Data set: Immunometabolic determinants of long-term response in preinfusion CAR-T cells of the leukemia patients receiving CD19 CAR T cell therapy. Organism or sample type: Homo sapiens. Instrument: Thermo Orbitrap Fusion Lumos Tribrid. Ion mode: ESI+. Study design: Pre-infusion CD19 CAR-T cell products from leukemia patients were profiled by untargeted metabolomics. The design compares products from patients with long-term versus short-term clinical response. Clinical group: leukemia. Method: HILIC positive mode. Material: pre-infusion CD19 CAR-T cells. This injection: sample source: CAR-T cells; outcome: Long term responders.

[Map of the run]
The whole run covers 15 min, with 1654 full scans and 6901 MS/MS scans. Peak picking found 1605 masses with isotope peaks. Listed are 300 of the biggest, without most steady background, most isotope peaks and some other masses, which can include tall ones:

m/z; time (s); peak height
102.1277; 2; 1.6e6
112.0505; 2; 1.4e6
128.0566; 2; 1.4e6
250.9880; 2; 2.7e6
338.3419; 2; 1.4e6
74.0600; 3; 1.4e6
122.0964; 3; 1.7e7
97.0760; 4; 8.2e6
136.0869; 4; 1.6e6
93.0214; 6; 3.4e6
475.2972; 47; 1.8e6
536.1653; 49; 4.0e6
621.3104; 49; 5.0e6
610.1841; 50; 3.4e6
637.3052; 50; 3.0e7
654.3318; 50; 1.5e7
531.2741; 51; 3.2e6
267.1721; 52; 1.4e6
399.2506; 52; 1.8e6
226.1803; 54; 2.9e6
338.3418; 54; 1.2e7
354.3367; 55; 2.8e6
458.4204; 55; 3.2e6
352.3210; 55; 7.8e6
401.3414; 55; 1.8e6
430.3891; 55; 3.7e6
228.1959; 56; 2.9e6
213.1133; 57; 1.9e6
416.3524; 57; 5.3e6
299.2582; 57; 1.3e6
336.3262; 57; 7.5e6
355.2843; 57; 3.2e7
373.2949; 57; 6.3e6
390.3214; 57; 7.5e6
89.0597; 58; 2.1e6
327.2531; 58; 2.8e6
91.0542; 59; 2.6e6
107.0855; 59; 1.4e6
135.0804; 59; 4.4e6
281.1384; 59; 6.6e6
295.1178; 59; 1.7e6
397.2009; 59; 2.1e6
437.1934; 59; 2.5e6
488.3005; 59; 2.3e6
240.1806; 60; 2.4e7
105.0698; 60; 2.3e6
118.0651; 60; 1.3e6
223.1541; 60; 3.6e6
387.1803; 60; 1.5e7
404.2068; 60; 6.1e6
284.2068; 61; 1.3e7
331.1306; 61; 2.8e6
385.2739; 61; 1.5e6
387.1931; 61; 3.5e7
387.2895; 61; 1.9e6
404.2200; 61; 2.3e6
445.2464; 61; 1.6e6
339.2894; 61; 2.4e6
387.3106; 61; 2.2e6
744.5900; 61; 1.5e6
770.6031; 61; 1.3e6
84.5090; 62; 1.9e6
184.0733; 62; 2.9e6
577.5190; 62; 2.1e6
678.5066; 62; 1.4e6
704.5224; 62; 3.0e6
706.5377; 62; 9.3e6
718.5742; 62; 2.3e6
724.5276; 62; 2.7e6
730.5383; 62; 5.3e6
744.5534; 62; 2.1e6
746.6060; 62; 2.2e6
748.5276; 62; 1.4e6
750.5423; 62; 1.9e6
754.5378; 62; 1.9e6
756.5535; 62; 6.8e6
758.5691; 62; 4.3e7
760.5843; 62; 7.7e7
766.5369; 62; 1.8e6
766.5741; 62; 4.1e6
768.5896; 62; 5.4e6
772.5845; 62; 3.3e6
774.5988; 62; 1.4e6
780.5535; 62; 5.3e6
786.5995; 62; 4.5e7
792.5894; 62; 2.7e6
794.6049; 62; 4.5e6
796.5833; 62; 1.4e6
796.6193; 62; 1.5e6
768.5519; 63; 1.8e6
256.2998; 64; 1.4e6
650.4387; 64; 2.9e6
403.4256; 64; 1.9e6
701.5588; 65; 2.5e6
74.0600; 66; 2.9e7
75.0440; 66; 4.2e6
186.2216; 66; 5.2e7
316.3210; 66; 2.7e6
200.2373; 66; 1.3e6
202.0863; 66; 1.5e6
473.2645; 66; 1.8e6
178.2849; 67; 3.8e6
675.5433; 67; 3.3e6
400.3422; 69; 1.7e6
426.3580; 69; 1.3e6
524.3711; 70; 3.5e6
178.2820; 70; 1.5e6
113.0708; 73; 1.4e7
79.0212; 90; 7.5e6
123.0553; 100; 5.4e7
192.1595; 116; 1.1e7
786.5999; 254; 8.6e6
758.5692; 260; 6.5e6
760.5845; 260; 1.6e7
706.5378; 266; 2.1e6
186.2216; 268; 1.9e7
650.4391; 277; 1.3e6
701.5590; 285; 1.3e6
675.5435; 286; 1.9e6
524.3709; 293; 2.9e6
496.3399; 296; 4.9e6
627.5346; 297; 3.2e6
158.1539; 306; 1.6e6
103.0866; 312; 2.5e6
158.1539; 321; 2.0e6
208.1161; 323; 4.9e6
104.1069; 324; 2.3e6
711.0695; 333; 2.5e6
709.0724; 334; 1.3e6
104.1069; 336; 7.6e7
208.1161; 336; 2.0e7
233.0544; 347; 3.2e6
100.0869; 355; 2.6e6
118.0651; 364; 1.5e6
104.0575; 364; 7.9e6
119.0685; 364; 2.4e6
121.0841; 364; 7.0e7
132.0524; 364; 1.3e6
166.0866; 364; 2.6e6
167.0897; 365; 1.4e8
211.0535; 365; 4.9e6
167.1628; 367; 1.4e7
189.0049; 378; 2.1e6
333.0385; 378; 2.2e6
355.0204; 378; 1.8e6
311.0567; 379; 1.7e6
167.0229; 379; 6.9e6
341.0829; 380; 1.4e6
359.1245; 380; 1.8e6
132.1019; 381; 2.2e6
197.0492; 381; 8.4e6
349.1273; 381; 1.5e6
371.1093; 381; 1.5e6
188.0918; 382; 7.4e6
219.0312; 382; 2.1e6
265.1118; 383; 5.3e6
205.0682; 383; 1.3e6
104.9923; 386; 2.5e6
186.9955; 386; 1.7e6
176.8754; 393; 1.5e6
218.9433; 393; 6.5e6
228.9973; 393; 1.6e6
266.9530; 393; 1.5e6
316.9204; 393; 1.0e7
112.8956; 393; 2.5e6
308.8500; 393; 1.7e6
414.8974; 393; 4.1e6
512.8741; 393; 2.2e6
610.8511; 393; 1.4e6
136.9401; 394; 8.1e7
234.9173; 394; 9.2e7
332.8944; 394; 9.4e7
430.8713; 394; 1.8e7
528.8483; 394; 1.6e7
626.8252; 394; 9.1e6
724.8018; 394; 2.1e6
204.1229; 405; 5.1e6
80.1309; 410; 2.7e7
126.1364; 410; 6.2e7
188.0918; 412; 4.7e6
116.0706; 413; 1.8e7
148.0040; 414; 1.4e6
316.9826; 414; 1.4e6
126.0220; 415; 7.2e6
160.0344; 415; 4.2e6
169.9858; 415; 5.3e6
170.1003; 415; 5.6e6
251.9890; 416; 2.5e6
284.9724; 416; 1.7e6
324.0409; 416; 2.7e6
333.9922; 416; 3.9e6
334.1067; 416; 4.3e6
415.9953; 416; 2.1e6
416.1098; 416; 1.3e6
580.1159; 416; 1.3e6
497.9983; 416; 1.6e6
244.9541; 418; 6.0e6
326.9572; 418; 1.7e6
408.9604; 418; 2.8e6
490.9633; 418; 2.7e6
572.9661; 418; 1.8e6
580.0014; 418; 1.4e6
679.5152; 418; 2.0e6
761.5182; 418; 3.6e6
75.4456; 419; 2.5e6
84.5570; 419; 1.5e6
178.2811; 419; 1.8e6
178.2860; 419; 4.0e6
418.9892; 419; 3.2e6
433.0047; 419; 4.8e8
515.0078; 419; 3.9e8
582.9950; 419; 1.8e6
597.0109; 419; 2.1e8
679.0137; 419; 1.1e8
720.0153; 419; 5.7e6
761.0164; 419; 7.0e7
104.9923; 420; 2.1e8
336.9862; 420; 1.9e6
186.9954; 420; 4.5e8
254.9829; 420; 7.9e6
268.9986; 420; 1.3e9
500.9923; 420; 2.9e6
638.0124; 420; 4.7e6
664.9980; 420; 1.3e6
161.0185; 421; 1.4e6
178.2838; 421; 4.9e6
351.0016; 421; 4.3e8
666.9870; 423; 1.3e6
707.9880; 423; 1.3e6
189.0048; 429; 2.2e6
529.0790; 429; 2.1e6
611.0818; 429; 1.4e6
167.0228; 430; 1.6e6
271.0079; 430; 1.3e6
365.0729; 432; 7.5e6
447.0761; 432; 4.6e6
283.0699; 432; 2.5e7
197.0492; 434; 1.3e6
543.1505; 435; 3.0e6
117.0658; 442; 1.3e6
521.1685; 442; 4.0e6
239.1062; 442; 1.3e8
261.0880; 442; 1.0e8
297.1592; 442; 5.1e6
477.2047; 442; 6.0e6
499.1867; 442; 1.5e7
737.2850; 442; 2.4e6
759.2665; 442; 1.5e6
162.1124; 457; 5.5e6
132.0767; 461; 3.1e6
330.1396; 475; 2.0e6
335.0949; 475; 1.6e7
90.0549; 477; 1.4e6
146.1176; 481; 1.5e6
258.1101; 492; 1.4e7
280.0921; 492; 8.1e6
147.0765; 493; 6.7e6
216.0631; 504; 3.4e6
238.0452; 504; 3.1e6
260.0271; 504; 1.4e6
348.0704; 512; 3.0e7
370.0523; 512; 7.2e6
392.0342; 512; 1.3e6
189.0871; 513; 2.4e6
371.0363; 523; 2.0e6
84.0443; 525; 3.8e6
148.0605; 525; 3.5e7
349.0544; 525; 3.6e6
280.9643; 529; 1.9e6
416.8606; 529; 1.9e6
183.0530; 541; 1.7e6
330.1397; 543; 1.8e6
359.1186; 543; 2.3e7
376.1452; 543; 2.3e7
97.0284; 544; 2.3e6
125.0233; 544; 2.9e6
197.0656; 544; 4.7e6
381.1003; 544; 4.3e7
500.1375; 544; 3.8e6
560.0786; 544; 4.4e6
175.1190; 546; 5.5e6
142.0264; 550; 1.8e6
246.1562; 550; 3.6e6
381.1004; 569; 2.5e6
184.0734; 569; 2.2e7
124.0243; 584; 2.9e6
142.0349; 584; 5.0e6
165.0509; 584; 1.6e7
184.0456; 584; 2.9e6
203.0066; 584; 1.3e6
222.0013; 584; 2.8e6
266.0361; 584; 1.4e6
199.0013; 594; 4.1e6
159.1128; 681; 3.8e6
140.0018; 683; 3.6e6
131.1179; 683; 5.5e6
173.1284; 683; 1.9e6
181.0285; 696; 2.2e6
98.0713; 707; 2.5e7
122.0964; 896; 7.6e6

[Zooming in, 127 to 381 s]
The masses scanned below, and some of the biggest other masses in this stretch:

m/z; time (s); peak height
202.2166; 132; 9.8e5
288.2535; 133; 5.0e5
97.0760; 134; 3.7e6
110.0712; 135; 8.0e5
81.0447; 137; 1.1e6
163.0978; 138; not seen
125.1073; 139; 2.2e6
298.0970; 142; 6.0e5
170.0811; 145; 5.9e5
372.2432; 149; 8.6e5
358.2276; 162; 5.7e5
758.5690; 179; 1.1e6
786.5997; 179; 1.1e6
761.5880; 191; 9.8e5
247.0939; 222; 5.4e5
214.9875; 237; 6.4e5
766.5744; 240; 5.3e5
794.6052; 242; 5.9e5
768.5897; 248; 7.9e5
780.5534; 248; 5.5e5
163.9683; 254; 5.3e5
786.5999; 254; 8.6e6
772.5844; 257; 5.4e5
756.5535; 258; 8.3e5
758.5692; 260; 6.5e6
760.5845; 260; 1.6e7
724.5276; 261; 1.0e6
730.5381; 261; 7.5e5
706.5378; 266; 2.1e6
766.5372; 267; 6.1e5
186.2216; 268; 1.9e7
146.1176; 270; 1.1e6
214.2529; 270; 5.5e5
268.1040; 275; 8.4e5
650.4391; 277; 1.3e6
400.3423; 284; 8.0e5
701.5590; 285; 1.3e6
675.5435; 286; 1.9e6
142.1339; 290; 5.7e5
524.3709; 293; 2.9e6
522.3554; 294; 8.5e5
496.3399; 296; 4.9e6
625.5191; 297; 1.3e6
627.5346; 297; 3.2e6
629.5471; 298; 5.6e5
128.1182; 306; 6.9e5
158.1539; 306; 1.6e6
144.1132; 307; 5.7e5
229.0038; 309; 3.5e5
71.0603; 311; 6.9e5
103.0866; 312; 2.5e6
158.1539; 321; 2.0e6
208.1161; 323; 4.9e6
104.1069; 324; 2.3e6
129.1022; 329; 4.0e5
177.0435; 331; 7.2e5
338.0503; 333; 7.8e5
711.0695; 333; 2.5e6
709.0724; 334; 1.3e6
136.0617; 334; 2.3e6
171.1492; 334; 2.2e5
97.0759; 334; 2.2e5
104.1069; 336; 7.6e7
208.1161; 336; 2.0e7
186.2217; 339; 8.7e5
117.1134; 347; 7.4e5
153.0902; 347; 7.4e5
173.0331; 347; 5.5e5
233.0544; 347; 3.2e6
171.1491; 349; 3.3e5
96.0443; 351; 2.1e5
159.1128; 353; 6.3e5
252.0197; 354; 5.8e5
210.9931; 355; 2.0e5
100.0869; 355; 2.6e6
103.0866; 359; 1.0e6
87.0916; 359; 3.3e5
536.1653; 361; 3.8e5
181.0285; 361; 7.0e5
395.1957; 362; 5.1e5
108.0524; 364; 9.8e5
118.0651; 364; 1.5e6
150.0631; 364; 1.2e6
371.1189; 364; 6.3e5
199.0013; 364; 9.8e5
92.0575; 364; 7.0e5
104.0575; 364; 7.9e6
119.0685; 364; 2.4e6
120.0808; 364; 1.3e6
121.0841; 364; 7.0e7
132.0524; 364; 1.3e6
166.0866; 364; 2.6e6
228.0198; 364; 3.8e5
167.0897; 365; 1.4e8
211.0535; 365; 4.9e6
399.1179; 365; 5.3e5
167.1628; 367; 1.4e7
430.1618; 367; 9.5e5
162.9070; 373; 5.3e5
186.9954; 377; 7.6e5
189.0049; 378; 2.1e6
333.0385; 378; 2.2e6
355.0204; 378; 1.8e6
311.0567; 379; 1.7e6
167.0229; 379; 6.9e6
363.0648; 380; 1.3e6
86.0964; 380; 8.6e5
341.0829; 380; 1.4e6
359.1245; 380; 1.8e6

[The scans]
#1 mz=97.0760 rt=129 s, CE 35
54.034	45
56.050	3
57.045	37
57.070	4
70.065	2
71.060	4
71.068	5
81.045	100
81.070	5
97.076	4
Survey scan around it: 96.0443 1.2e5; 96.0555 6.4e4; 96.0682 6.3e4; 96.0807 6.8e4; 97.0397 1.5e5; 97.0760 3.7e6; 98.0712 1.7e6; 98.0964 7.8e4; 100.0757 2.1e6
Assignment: Ion formula C5H9N2+; adduct and structure open. Estimated probability 0.97.
Annotated peaks: m/z 54.034 C3H4N+ (C2H5N lost); m/z 57.045 C2H5N2+ (C3H4 lost); m/z 57.070 C4H9+ (CN2 lost); m/z 71.060 C3H7N2+ (C2H2 lost); m/z 81.045 C4H5N2+ (CH4 lost); m/z 97.076 C5H9N2+ precursor

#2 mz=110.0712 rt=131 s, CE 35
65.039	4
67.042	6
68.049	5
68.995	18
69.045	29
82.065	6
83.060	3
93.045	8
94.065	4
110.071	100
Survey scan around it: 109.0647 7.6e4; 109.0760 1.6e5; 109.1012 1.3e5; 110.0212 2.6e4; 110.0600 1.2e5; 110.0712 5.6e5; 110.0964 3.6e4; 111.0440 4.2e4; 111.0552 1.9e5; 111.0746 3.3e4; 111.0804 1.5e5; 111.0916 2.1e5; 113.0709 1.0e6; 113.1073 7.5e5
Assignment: Ion formula C5H8N3+; adduct and structure open. Estimated probability 1.00.
Annotated peaks: m/z 68.049 C4H6N+ (CH2N2 lost); m/z 69.045 C3H5N2+ (C2H3N lost); m/z 83.060 C4H7N2+ (HCN lost); m/z 93.045 C5H5N2+ (NH3 lost); m/z 110.071 C5H8N3+ precursor

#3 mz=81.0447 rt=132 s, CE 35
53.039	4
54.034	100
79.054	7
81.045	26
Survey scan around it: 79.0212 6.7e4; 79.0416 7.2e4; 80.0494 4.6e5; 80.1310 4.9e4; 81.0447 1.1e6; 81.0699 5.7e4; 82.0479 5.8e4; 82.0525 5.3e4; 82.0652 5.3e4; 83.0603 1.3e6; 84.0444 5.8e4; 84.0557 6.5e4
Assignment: Likely formula C4H4N2 ([M+H]+, ion C4H5N2+). Estimated probability 0.91.
Annotated peaks: m/z 54.034 C3H4N+ (HCN lost); m/z 81.045 C4H5N2+ precursor
Candidates, with the chance of each: Pyrimidine, c1cncnc1 as [M+H]+ 0.15; 1H-imidazol-5-ylmethanol, OCc1cnc[nH]1 as [M+H-H2O]+ 0.07; Pyrazine, c1cnccn1 as [M+H]+ 0.03; something else 0.75

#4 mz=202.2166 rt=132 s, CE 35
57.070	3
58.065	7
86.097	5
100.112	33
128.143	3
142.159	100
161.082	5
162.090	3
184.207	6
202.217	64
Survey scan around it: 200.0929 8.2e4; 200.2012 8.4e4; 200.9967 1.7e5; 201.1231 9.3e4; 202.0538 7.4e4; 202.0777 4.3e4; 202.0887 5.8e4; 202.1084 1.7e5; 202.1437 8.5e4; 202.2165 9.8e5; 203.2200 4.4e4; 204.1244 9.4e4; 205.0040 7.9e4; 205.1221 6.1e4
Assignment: Likely formula C12H27NO ([M+H]+, ion C12H28NO+). Estimated probability 0.96.
Annotated peaks: m/z 58.065 C3H8N+ (C9H20O lost); m/z 86.097 C5H12N+ (C7H16O lost); m/z 100.112 C6H14N+ (C6H14O lost); m/z 142.159 C9H20N+ (C3H8O lost); m/z 184.207 C12H26N+ (H2O lost); m/z 202.217 C12H28NO+ precursor
Candidates for C12H27NO [M+H]+, with the chance of each: 4-(dibutylamino)butan-2-ol, CCCCN(CCCC)CCC(C)O (in silico) 0.17; something else 0.83

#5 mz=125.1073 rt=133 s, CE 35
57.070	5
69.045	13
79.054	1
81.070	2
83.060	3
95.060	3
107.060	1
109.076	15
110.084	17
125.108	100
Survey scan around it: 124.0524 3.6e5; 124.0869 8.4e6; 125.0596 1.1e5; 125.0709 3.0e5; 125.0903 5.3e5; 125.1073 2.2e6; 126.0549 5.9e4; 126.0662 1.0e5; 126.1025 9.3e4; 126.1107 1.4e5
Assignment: Ion formula C7H13N2+; adduct and structure open. Estimated probability 1.00.
Annotated peaks: m/z 57.070 C4H9+ (C3H4N2 lost); m/z 69.045 C3H5N2+ (C4H8 lost); m/z 79.054 C6H7+ (CH6N2 lost); m/z 81.070 C6H9+ (CH4N2 lost); m/z 83.060 C4H7N2+ (C3H6 lost); m/z 95.060 C5H7N2+ (C2H6 lost); m/z 109.076 C6H9N2+ (CH4 lost); m/z 125.108 C7H13N2+ precursor

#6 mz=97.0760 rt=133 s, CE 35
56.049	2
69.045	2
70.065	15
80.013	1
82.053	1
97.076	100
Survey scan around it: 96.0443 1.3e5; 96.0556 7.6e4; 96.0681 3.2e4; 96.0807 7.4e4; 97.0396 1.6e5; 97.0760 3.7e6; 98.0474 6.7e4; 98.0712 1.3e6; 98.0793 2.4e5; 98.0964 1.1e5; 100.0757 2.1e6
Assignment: Ion formula C5H9N2+; adduct and structure open. Estimated probability 1.00.
Annotated peaks: m/z 56.049 C3H6N+ (C2H3N lost); m/z 69.045 C3H5N2+ (C2H4 lost); m/z 70.065 C4H8N+ (HCN lost); m/z 97.076 C5H9N2+ precursor

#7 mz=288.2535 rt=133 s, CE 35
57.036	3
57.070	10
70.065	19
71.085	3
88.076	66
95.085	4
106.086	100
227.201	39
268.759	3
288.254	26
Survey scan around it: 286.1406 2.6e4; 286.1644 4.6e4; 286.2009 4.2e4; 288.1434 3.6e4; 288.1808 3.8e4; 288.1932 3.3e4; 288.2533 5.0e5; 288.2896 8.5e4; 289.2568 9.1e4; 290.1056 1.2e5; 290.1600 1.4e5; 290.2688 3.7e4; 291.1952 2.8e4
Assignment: Neutral formula C16H33NO3 ([M+H]+); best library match Lauryl diethanolamide, SMILES C(CCCCCCCCCC)C(=O)N(CCO)CCO. Chain, branch and double-bond positions are not determined.
Annotated peaks: m/z 57.070 C4H9+; m/z 70.065 C4H8N+; m/z 71.085 C5H11+; m/z 88.076 C4H10NO+; m/z 95.085 C7H11+; m/z 106.086 C4H12NO2+ (C12H22O lost); m/z 227.201 C14H27O2+ (C2H7NO lost); m/z 288.254 C16H34NO3+ precursor

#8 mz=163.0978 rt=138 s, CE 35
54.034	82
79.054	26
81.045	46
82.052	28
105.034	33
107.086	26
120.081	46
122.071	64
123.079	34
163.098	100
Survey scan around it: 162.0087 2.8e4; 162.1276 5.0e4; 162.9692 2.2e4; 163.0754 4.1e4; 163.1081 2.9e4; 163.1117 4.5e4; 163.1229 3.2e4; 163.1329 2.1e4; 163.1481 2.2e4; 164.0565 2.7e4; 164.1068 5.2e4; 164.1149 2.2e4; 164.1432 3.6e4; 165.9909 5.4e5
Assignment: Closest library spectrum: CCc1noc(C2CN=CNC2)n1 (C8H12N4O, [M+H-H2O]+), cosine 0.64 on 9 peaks; too weak to name it. Ranked ion formulas (unconfirmed): C8H11N4+ 0.74. Assuming C8H11N4+: assigned ions: 122.071 C6H8N3+, 81.045 C4H5N2+, 79.054 C6H7+, 54.034 C3H4N+.

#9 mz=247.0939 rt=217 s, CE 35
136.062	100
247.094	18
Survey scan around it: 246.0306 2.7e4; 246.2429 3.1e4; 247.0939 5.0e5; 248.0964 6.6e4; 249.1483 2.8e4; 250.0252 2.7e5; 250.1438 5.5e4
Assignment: Best ion formula, uncertain: C10H11N6O2+. Estimated probability 0.59.
Annotated peaks: m/z 136.062 C5H6N5+ (C5H5NO2 lost); m/z 247.094 C10H11N6O2+ precursor

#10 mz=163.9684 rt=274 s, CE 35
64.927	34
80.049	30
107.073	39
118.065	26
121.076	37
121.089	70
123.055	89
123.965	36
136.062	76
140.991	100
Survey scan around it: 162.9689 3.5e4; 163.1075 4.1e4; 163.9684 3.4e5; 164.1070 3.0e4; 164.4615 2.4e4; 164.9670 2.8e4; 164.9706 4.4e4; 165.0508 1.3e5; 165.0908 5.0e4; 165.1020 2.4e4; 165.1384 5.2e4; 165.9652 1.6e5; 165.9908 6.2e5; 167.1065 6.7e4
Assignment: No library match. No formula scored well.

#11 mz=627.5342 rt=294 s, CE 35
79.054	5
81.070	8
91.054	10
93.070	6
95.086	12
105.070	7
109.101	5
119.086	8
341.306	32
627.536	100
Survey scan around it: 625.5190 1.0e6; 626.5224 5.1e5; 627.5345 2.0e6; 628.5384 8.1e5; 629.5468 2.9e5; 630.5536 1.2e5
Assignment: Best ion formula, uncertain: C41H71O4+.
Annotated peaks: m/z 79.054 C6H7+; m/z 81.070 C6H9+; m/z 91.054 C7H7+; m/z 93.070 C7H9+; m/z 95.086 C7H11+; m/z 105.070 C8H9+; m/z 109.101 C8H13+; m/z 119.086 C9H11+; m/z 341.306 C21H41O3+; m/z 627.536 C41H71O4+ precursor

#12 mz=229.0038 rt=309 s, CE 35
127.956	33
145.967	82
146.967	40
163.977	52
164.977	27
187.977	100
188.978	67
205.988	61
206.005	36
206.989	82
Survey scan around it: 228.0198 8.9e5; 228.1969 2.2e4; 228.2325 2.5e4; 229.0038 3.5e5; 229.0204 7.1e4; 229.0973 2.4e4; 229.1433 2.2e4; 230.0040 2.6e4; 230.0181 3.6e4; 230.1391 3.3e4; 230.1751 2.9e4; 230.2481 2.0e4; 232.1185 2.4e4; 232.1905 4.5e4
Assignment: Reads as inorganic or metal-containing ion. Estimated probability 0.80.

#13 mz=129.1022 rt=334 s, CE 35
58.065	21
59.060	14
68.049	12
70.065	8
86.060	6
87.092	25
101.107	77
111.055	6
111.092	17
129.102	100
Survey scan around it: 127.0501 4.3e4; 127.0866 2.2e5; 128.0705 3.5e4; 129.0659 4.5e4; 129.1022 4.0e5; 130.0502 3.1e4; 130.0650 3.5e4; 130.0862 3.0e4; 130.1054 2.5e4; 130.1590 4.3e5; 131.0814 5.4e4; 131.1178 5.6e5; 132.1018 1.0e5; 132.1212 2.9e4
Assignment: Likely formula C6H12N2O ([M+H]+, ion C6H13N2O+). Estimated probability 0.96.
Annotated peaks: m/z 58.065 C3H8N+ (C3H5NO lost); m/z 59.060 C2H7N2+ (C4H6O lost); m/z 68.049 C4H6N+ (C2H7NO lost); m/z 70.065 C4H8N+ (C2H5NO lost); m/z 86.060 C4H8NO+ (C2H5N lost); m/z 87.092 C4H11N2+ (C2H2O lost); m/z 101.107 C5H13N2+ (CO lost); m/z 111.092 C6H11N2+ (H2O lost); m/z 129.102 C6H13N2O+ precursor
Candidates for C6H12N2O [M+H]+, with the chance of each: 4-methylpiperazine-1-carbaldehyde, CN1CCN(C=O)CC1 0.35; 1-Acetylpiperazine, CC(=O)N1CCNCC1 0.04; something else 0.61

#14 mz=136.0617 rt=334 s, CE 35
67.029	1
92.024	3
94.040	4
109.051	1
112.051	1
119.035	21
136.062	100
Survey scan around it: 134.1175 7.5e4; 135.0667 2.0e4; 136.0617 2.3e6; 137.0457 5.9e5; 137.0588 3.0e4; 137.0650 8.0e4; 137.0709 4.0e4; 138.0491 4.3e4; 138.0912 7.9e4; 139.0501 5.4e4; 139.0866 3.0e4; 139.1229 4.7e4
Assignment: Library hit: Adenine; C5H5N5; [M+H]+; Nc1ncnc2[nH]cnc12. Stereochemistry is not determined. Compound class: Imidazopyrimidines.
Annotated peaks: m/z 67.029 C3H3N2+ (C2H3N3 lost); m/z 92.024 C4H2N3+ (CH4N2 lost); m/z 94.040 C4H4N3+ (CH2N2 lost); m/z 109.051 C4H5N4+ (HCN lost); m/z 119.035 C5H3N4+ (NH3 lost); m/z 136.062 C5H6N5+ precursor

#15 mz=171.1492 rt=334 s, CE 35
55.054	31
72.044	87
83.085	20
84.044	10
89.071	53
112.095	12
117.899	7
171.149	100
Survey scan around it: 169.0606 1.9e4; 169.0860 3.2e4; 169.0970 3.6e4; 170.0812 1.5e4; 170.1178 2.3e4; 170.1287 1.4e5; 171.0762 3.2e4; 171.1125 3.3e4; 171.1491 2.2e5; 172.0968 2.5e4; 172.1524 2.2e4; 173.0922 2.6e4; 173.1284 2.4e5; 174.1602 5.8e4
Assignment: Likely formula C9H18N2O ([M+H]+, ion C9H19N2O+). Estimated probability 0.88.
Annotated peaks: m/z 55.054 C4H7+ (C5H12N2O lost); m/z 72.044 C3H6NO+ (C6H13N lost); m/z 83.085 C6H11+ (C3H8N2O lost); m/z 84.044 C4H6NO+ (C5H13N lost); m/z 89.071 C3H9N2O+ (C6H10 lost); m/z 171.149 C9H19N2O+ precursor
Candidates for C9H18N2O [M+H]+, with the chance of each: 3-Cyclohexyl-1,1-dimethylurea, CN(C)C(=O)NC1CCCCC1 0.14; something else 0.86

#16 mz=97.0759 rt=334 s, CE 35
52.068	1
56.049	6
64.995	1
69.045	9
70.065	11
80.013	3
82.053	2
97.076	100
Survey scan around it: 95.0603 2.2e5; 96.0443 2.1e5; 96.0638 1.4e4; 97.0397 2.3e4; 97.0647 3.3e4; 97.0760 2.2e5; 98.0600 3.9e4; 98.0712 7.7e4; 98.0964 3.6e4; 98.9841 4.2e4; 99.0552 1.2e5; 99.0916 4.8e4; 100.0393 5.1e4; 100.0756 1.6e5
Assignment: Ion formula C5H9N2+; adduct and structure open. Estimated probability 1.00.
Annotated peaks: m/z 56.049 C3H6N+ (C2H3N lost); m/z 69.045 C3H5N2+ (C2H4 lost); m/z 70.065 C4H8N+ (HCN lost); m/z 97.076 C5H9N2+ precursor

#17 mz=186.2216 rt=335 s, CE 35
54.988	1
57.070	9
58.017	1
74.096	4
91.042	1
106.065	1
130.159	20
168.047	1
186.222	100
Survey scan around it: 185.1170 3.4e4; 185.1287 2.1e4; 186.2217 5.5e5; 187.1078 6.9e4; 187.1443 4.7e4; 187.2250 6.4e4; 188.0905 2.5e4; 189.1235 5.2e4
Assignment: Ion formula C12H28N+; adduct and structure open. Estimated probability 1.00. Class: Organonitrogen compounds.
Annotated peaks: m/z 57.070 C4H9+ (C8H19N lost); m/z 74.096 C4H12N+ (C8H16 lost); m/z 130.159 C8H20N+ (C4H8 lost); m/z 186.222 C12H28N+ precursor

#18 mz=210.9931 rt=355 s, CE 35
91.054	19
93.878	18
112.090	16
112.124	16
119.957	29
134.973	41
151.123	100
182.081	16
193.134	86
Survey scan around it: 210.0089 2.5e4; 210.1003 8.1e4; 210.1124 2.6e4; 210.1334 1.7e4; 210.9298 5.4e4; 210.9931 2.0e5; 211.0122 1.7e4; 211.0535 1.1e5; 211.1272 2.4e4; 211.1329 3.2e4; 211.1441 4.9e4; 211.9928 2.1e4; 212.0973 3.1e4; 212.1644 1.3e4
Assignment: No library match. No formula scored well. The spectrum may be mixed.

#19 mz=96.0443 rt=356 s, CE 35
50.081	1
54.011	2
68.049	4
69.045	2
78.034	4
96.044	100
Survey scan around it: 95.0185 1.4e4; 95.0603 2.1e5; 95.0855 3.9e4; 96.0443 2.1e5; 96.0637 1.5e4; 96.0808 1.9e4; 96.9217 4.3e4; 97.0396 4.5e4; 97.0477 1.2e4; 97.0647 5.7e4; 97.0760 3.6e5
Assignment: Likely formula C5H5NO ([M+H]+, ion C5H6NO+). Estimated probability 0.77.
Annotated peaks: m/z 68.049 C4H6N+ (CO lost); m/z 78.034 C5H4N+ (H2O lost); m/z 96.044 C5H6NO+ precursor
Candidates for C5H5NO [M+H]+, with the chance of each: 4-Pyridinol, O=c1cc[nH]cc1 0.27; something else 0.73

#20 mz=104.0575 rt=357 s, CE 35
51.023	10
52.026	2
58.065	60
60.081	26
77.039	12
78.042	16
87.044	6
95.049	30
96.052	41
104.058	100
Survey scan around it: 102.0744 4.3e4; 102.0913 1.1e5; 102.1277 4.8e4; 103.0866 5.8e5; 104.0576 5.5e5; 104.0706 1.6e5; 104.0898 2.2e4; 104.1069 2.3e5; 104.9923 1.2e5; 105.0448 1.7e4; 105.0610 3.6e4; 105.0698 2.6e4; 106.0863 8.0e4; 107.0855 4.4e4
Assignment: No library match. No formula scored well. By mass alone: 58.065 C3H8N+.

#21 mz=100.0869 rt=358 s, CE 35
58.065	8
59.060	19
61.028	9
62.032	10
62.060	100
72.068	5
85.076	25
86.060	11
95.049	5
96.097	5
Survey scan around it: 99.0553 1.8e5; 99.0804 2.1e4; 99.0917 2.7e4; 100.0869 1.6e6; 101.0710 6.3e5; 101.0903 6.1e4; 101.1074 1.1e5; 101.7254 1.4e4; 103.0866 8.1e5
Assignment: Ion formula C4H10N3+; adduct and structure open. A better scan would help confirm this. Some main peaks are unassigned, so the spectrum may be mixed.

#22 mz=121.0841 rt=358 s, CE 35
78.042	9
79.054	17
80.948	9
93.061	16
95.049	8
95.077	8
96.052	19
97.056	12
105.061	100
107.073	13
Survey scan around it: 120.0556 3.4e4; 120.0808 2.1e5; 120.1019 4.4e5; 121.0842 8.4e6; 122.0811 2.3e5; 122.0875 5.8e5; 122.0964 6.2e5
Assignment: Ion formula C8H10N+; adduct and structure open. The selected precursor is its M+1 isotope peak.

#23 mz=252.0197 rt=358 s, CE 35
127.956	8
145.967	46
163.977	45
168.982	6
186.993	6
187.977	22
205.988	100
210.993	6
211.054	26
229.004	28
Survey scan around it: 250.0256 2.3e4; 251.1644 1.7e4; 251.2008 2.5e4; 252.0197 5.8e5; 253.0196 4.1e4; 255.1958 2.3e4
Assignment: Reads as inorganic or metal-containing ion. Estimated probability 0.80.

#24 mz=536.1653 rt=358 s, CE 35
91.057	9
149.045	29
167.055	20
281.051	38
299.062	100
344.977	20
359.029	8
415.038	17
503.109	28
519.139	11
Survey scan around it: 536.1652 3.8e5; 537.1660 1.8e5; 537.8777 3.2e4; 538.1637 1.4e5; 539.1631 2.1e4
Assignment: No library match. No formula scored well. Losses from the precursor: NH3 to 519.139. By mass alone: 149.045 C5H9O5+.

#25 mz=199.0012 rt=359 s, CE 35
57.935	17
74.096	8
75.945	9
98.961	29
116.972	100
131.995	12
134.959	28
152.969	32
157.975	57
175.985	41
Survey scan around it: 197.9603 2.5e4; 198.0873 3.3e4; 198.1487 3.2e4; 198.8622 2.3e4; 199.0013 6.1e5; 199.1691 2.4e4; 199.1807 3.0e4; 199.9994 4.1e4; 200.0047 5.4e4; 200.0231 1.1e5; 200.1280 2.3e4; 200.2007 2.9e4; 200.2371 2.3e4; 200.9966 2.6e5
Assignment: Reads as inorganic or metal-containing ion. Estimated probability 0.80.

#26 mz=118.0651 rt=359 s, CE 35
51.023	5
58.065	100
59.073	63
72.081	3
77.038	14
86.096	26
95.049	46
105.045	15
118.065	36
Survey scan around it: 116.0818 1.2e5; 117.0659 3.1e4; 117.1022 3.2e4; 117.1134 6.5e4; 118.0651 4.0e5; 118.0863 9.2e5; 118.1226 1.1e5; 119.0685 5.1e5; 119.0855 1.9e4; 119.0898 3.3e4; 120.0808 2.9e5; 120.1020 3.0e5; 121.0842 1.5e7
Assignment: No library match. No formula scored well. By mass alone: 77.038 C6H5+, 51.023 C4H3+. The spectrum may be mixed.

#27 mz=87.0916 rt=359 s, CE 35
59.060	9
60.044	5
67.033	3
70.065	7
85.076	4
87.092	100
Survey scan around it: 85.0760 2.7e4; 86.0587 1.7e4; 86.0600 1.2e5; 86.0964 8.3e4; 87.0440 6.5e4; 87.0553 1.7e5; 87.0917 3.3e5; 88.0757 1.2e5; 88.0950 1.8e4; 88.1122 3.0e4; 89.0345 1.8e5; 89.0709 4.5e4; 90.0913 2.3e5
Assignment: Likely formula C4H10N2 ([M+H]+, ion C4H11N2+). Estimated probability 0.85.
Annotated peaks: m/z 59.060 C2H7N2+ (C2H4 lost); m/z 70.065 C4H8N+ (NH3 lost); m/z 87.092 C4H11N2+ precursor
Candidates for C4H10N2 [M+H]+, with the chance of each: Piperazine, C1CNCCN1 0.23; 2-methylazetidin-2-amine, CC1(N)CCN1 0.05; pyrrolidin-3-amine, NC1CCNC1 0.04; something else 0.68

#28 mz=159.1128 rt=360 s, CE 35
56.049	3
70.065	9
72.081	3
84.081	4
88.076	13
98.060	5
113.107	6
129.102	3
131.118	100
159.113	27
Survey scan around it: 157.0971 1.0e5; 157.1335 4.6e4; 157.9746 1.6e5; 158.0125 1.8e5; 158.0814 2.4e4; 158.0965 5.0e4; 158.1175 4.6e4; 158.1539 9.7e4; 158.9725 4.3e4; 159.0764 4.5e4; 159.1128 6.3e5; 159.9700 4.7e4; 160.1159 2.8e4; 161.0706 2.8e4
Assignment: [M+H]+ of C7H14N2O2, probably 4-(2-hydroxyethyl)piperazine-1-carbaldehyde, O=CN1CCN(CCO)CC1. Estimated probability 0.74. Class: Diazinanes.
Annotated peaks: m/z 70.065 C4H8N+ (C3H7NO2 lost); m/z 88.076 C4H10NO+ (C3H5NO lost); m/z 98.060 C5H8NO+ (C2H7NO lost); m/z 113.107 C6H13N2+ (CH2O2 lost); m/z 131.118 C6H15N2O+ (CO lost); m/z 159.113 C7H15N2O2+ precursor
Candidates for C7H14N2O2 [M+H]+, with the chance of each: 4-(2-hydroxyethyl)piperazine-1-carbaldehyde, O=CN1CCN(CCO)CC1 0.74; 1-(2-hydroxyethyl)-3-methylpiperazin-2-one, CC1NCCN(CCO)C1=O 0.03; something else 0.23

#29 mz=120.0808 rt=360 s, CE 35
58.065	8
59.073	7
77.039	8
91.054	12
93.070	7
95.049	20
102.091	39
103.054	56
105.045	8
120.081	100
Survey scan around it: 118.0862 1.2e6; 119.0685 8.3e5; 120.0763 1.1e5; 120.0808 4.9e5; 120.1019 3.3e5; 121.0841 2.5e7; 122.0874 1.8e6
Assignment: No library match. No formula scored well. Losses from the precursor: NH3 to 103.054. By mass alone: 103.054 C8H7+, 93.070 C7H9+, 91.054 C7H7+, 77.039 C6H5+. The spectrum may be mixed.

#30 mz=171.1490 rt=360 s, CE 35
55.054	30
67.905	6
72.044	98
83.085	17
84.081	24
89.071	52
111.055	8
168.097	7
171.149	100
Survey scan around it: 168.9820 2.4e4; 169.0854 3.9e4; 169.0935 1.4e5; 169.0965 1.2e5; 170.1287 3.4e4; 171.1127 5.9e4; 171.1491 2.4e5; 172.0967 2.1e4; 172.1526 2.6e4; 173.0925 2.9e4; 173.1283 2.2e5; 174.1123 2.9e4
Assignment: Likely formula C9H18N2O ([M+H]+, ion C9H19N2O+). Estimated probability 0.88.
Annotated peaks: m/z 55.054 C4H7+ (C5H12N2O lost); m/z 72.044 C3H6NO+ (C6H13N lost); m/z 83.085 C6H11+ (C3H8N2O lost); m/z 84.081 C5H10N+ (C4H9NO lost); m/z 89.071 C3H9N2O+ (C6H10 lost); m/z 171.149 C9H19N2O+ precursor
Candidates for C9H18N2O [M+H]+, with the chance of each: 3-Cyclohexyl-1,1-dimethylurea, CN(C)C(=O)NC1CCCCC1 0.14; something else 0.86

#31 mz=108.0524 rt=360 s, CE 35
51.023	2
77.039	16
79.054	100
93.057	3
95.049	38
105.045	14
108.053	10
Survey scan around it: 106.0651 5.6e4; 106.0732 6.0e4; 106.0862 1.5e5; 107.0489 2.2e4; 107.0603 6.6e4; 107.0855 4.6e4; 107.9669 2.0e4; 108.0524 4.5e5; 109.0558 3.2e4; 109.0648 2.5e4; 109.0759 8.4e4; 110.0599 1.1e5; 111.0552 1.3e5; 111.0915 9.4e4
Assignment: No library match. No formula scored well.

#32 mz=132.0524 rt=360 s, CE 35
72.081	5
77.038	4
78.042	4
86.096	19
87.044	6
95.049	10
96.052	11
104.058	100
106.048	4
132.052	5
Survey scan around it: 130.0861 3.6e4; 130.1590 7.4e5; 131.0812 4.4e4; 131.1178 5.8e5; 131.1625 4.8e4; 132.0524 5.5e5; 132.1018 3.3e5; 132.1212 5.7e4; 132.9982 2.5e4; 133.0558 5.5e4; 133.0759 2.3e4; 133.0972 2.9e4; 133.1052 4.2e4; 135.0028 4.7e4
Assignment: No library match. No formula scored well. Losses from the precursor: CO to 104.058. By mass alone: 87.044 C4H7O2+.

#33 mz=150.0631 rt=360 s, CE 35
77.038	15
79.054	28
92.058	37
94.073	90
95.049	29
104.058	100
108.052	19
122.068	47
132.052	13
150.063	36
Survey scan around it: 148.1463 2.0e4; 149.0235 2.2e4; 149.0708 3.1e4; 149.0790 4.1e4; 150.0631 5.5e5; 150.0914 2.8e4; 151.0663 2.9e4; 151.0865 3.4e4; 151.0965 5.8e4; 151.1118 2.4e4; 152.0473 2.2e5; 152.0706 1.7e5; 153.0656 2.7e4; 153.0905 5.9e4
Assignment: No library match. No formula scored well. Losses from the precursor: H2O to 132.052, CO to 122.068, C2H2O to 108.052, CH2O2 to 104.058.

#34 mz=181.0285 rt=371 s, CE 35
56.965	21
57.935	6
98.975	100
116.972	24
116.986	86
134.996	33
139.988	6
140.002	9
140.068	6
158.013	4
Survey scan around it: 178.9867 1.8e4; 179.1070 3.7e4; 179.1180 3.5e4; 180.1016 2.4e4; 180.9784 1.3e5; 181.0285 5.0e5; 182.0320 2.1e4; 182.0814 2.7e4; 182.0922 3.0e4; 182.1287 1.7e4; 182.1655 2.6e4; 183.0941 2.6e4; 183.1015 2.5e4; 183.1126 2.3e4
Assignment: Reads as inorganic or metal-containing ion. Estimated probability 0.80.

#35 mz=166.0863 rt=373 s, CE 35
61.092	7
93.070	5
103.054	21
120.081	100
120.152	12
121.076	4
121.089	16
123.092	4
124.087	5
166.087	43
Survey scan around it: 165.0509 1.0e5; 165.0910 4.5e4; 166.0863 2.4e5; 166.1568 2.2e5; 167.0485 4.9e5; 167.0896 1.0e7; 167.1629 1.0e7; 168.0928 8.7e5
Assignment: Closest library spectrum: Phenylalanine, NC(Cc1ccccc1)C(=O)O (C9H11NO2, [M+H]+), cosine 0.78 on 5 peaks; too weak to name it. No formula scored well. Losses from the precursor: CH2O2 to 120.081. By mass alone: 124.087 C6H10N3+, 120.081 C8H10N+, 103.054 C8H7+, 93.070 C7H9+. The spectrum may be mixed.

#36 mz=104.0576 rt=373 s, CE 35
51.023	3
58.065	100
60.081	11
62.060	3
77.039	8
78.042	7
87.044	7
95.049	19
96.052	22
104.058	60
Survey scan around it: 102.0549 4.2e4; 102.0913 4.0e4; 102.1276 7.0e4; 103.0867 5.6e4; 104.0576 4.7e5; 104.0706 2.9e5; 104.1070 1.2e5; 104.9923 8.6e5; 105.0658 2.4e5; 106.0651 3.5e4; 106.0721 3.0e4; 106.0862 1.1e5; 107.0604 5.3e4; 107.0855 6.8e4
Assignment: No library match. No formula scored well. By mass alone: 58.065 C3H8N+.

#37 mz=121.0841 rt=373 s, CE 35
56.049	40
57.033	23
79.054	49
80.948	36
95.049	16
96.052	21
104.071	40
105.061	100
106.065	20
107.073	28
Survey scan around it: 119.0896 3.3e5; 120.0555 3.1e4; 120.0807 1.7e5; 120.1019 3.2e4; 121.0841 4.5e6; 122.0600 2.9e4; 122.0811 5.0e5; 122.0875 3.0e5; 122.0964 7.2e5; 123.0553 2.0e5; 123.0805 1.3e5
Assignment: Ion formula C8H10N+; adduct and structure open. The selected precursor is its M+1 isotope peak.

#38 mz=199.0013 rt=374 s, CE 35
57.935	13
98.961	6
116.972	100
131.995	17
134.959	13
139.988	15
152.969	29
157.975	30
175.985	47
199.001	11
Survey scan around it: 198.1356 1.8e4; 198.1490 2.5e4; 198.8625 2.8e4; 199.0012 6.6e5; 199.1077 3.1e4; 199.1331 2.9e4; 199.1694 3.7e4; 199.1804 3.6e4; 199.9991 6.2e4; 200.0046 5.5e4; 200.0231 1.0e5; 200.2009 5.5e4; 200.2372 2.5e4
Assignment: Reads as inorganic or metal-containing ion. Estimated probability 0.80.

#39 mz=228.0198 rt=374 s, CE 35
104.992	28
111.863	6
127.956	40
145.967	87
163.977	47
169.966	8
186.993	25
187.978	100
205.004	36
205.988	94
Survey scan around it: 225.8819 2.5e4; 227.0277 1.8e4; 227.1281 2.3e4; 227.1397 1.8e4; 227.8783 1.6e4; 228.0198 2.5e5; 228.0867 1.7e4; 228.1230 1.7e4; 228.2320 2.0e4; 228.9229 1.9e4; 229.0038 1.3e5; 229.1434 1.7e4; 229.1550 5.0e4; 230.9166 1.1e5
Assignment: Reads as inorganic or metal-containing ion. Estimated probability 0.80.

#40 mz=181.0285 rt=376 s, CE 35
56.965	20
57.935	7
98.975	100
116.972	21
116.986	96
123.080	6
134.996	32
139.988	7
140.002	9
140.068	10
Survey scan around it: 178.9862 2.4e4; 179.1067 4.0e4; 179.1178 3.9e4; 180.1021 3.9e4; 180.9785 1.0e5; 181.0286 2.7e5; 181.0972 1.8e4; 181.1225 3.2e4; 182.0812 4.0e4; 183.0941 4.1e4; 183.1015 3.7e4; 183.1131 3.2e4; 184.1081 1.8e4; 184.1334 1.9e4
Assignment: Reads as inorganic or metal-containing ion. Estimated probability 0.80.

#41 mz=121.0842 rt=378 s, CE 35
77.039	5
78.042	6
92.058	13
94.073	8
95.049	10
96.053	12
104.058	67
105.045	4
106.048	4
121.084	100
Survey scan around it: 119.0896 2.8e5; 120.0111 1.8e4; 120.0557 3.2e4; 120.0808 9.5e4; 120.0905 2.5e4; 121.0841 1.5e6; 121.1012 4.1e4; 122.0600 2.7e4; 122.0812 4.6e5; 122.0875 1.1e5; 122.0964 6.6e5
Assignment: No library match. No formula scored well. Losses from the precursor: NH3 to 104.058, HCN to 94.073.

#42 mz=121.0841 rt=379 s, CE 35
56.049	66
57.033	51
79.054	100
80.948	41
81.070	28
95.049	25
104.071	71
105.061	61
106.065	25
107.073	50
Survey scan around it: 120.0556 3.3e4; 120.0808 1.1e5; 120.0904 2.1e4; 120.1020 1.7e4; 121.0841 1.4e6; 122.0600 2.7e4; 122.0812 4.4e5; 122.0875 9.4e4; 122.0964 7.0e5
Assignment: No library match. No formula scored well.

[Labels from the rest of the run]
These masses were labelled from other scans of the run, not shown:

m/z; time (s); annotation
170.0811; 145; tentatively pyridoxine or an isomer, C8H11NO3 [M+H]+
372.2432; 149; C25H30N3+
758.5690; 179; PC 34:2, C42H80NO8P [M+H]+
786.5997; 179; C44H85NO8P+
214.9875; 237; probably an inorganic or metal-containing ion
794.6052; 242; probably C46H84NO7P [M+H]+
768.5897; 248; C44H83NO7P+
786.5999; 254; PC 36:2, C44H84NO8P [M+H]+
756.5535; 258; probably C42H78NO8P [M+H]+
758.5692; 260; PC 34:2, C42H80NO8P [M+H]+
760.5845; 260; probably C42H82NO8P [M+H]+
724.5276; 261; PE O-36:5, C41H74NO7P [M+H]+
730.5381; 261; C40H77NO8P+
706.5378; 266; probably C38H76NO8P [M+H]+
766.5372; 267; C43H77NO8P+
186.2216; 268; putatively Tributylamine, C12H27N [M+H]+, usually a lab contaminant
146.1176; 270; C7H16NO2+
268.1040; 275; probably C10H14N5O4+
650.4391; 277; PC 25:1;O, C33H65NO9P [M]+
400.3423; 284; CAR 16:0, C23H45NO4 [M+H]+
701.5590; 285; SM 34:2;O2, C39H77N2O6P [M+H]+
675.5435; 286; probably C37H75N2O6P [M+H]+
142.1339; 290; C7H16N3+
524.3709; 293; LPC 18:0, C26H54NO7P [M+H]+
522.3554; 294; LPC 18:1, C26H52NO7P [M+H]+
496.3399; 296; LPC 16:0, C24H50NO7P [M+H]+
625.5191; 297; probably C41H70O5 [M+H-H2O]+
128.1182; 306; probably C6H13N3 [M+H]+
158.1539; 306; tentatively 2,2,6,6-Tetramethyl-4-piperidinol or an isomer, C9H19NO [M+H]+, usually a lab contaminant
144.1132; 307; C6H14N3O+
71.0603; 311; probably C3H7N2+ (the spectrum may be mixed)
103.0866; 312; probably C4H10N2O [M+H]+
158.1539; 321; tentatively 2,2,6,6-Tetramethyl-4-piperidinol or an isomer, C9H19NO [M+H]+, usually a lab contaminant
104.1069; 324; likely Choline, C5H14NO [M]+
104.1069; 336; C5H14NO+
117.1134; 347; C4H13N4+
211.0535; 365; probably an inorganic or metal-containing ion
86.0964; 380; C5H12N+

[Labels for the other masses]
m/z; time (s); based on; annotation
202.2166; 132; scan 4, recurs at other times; probably C12H27NO [M+H]+ (perhaps background, or a peak's tail)
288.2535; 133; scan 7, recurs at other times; putatively Lauryl diethanolamide or an isomer, C16H33NO3 [M+H]+, usually a lab contaminant (perhaps background, or a peak's tail)
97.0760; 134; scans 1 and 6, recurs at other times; C5H9N2+ (perhaps background, or a peak's tail)
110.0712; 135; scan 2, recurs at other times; C5H8N3+ (perhaps background, or a peak's tail)
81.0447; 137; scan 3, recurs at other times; probably C4H4N2 [M+H]+ (perhaps background, or a peak's tail)
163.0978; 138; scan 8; unknown
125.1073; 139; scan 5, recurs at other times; C7H13N2+ (perhaps background, or a peak's tail)
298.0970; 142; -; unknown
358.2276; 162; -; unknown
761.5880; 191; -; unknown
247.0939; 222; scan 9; tentatively C10H11N6O2+
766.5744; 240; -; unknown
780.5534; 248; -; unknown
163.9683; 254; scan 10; unknown
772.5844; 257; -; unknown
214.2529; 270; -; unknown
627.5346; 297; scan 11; tentatively C41H71O4+
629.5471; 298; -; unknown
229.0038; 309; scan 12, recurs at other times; probably an inorganic or metal-containing ion (perhaps background, or a peak's tail)
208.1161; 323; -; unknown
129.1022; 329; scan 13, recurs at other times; probably C6H12N2O [M+H]+ (perhaps background, or a peak's tail)
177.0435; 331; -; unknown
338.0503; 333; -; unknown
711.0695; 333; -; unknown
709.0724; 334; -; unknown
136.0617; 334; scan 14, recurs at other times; putatively Adenine, C5H5N5 [M+H]+ (perhaps background, or a peak's tail)
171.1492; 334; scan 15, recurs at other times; probably C9H18N2O [M+H]+ (perhaps background, or a peak's tail)
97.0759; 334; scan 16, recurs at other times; C5H9N2+ (perhaps background, or a peak's tail)
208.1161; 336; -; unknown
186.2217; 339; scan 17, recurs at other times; C12H28N+ (perhaps background, or a peak's tail)
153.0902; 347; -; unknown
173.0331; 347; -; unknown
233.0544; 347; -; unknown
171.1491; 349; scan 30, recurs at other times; probably C9H18N2O [M+H]+ (perhaps background, or a peak's tail)
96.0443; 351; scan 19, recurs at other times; probably C5H5NO [M+H]+ (perhaps background, or a peak's tail)
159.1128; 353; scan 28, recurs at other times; likely 4-(2-hydroxyethyl)piperazine-1-carbaldehyde, C7H14N2O2 [M+H]+, usually a lab contaminant (perhaps background, or a peak's tail)
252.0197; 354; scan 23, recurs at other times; probably an inorganic or metal-containing ion (perhaps background, or a peak's tail)
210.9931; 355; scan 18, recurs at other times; unknown (perhaps background, or a peak's tail)
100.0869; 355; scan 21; probably C4H10N3+ (the spectrum may be mixed)
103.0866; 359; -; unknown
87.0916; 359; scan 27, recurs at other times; probably C4H10N2 [M+H]+ (perhaps background, or a peak's tail)
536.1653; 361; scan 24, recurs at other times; unknown (perhaps background, or a peak's tail)
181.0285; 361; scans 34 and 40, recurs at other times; probably an inorganic or metal-containing ion (perhaps background, or a peak's tail)
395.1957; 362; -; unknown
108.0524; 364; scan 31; unknown
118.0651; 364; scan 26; unknown
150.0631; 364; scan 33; unknown
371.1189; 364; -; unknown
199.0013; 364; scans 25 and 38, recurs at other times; probably an inorganic or metal-containing ion (perhaps background, or a peak's tail)
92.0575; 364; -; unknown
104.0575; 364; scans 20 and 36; unknown
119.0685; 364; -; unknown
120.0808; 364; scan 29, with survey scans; probably an isotope peak of 118.0862
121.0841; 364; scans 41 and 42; unknown
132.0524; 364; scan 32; unknown
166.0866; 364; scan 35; unknown
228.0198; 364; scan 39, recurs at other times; probably an inorganic or metal-containing ion (perhaps background, or a peak's tail)
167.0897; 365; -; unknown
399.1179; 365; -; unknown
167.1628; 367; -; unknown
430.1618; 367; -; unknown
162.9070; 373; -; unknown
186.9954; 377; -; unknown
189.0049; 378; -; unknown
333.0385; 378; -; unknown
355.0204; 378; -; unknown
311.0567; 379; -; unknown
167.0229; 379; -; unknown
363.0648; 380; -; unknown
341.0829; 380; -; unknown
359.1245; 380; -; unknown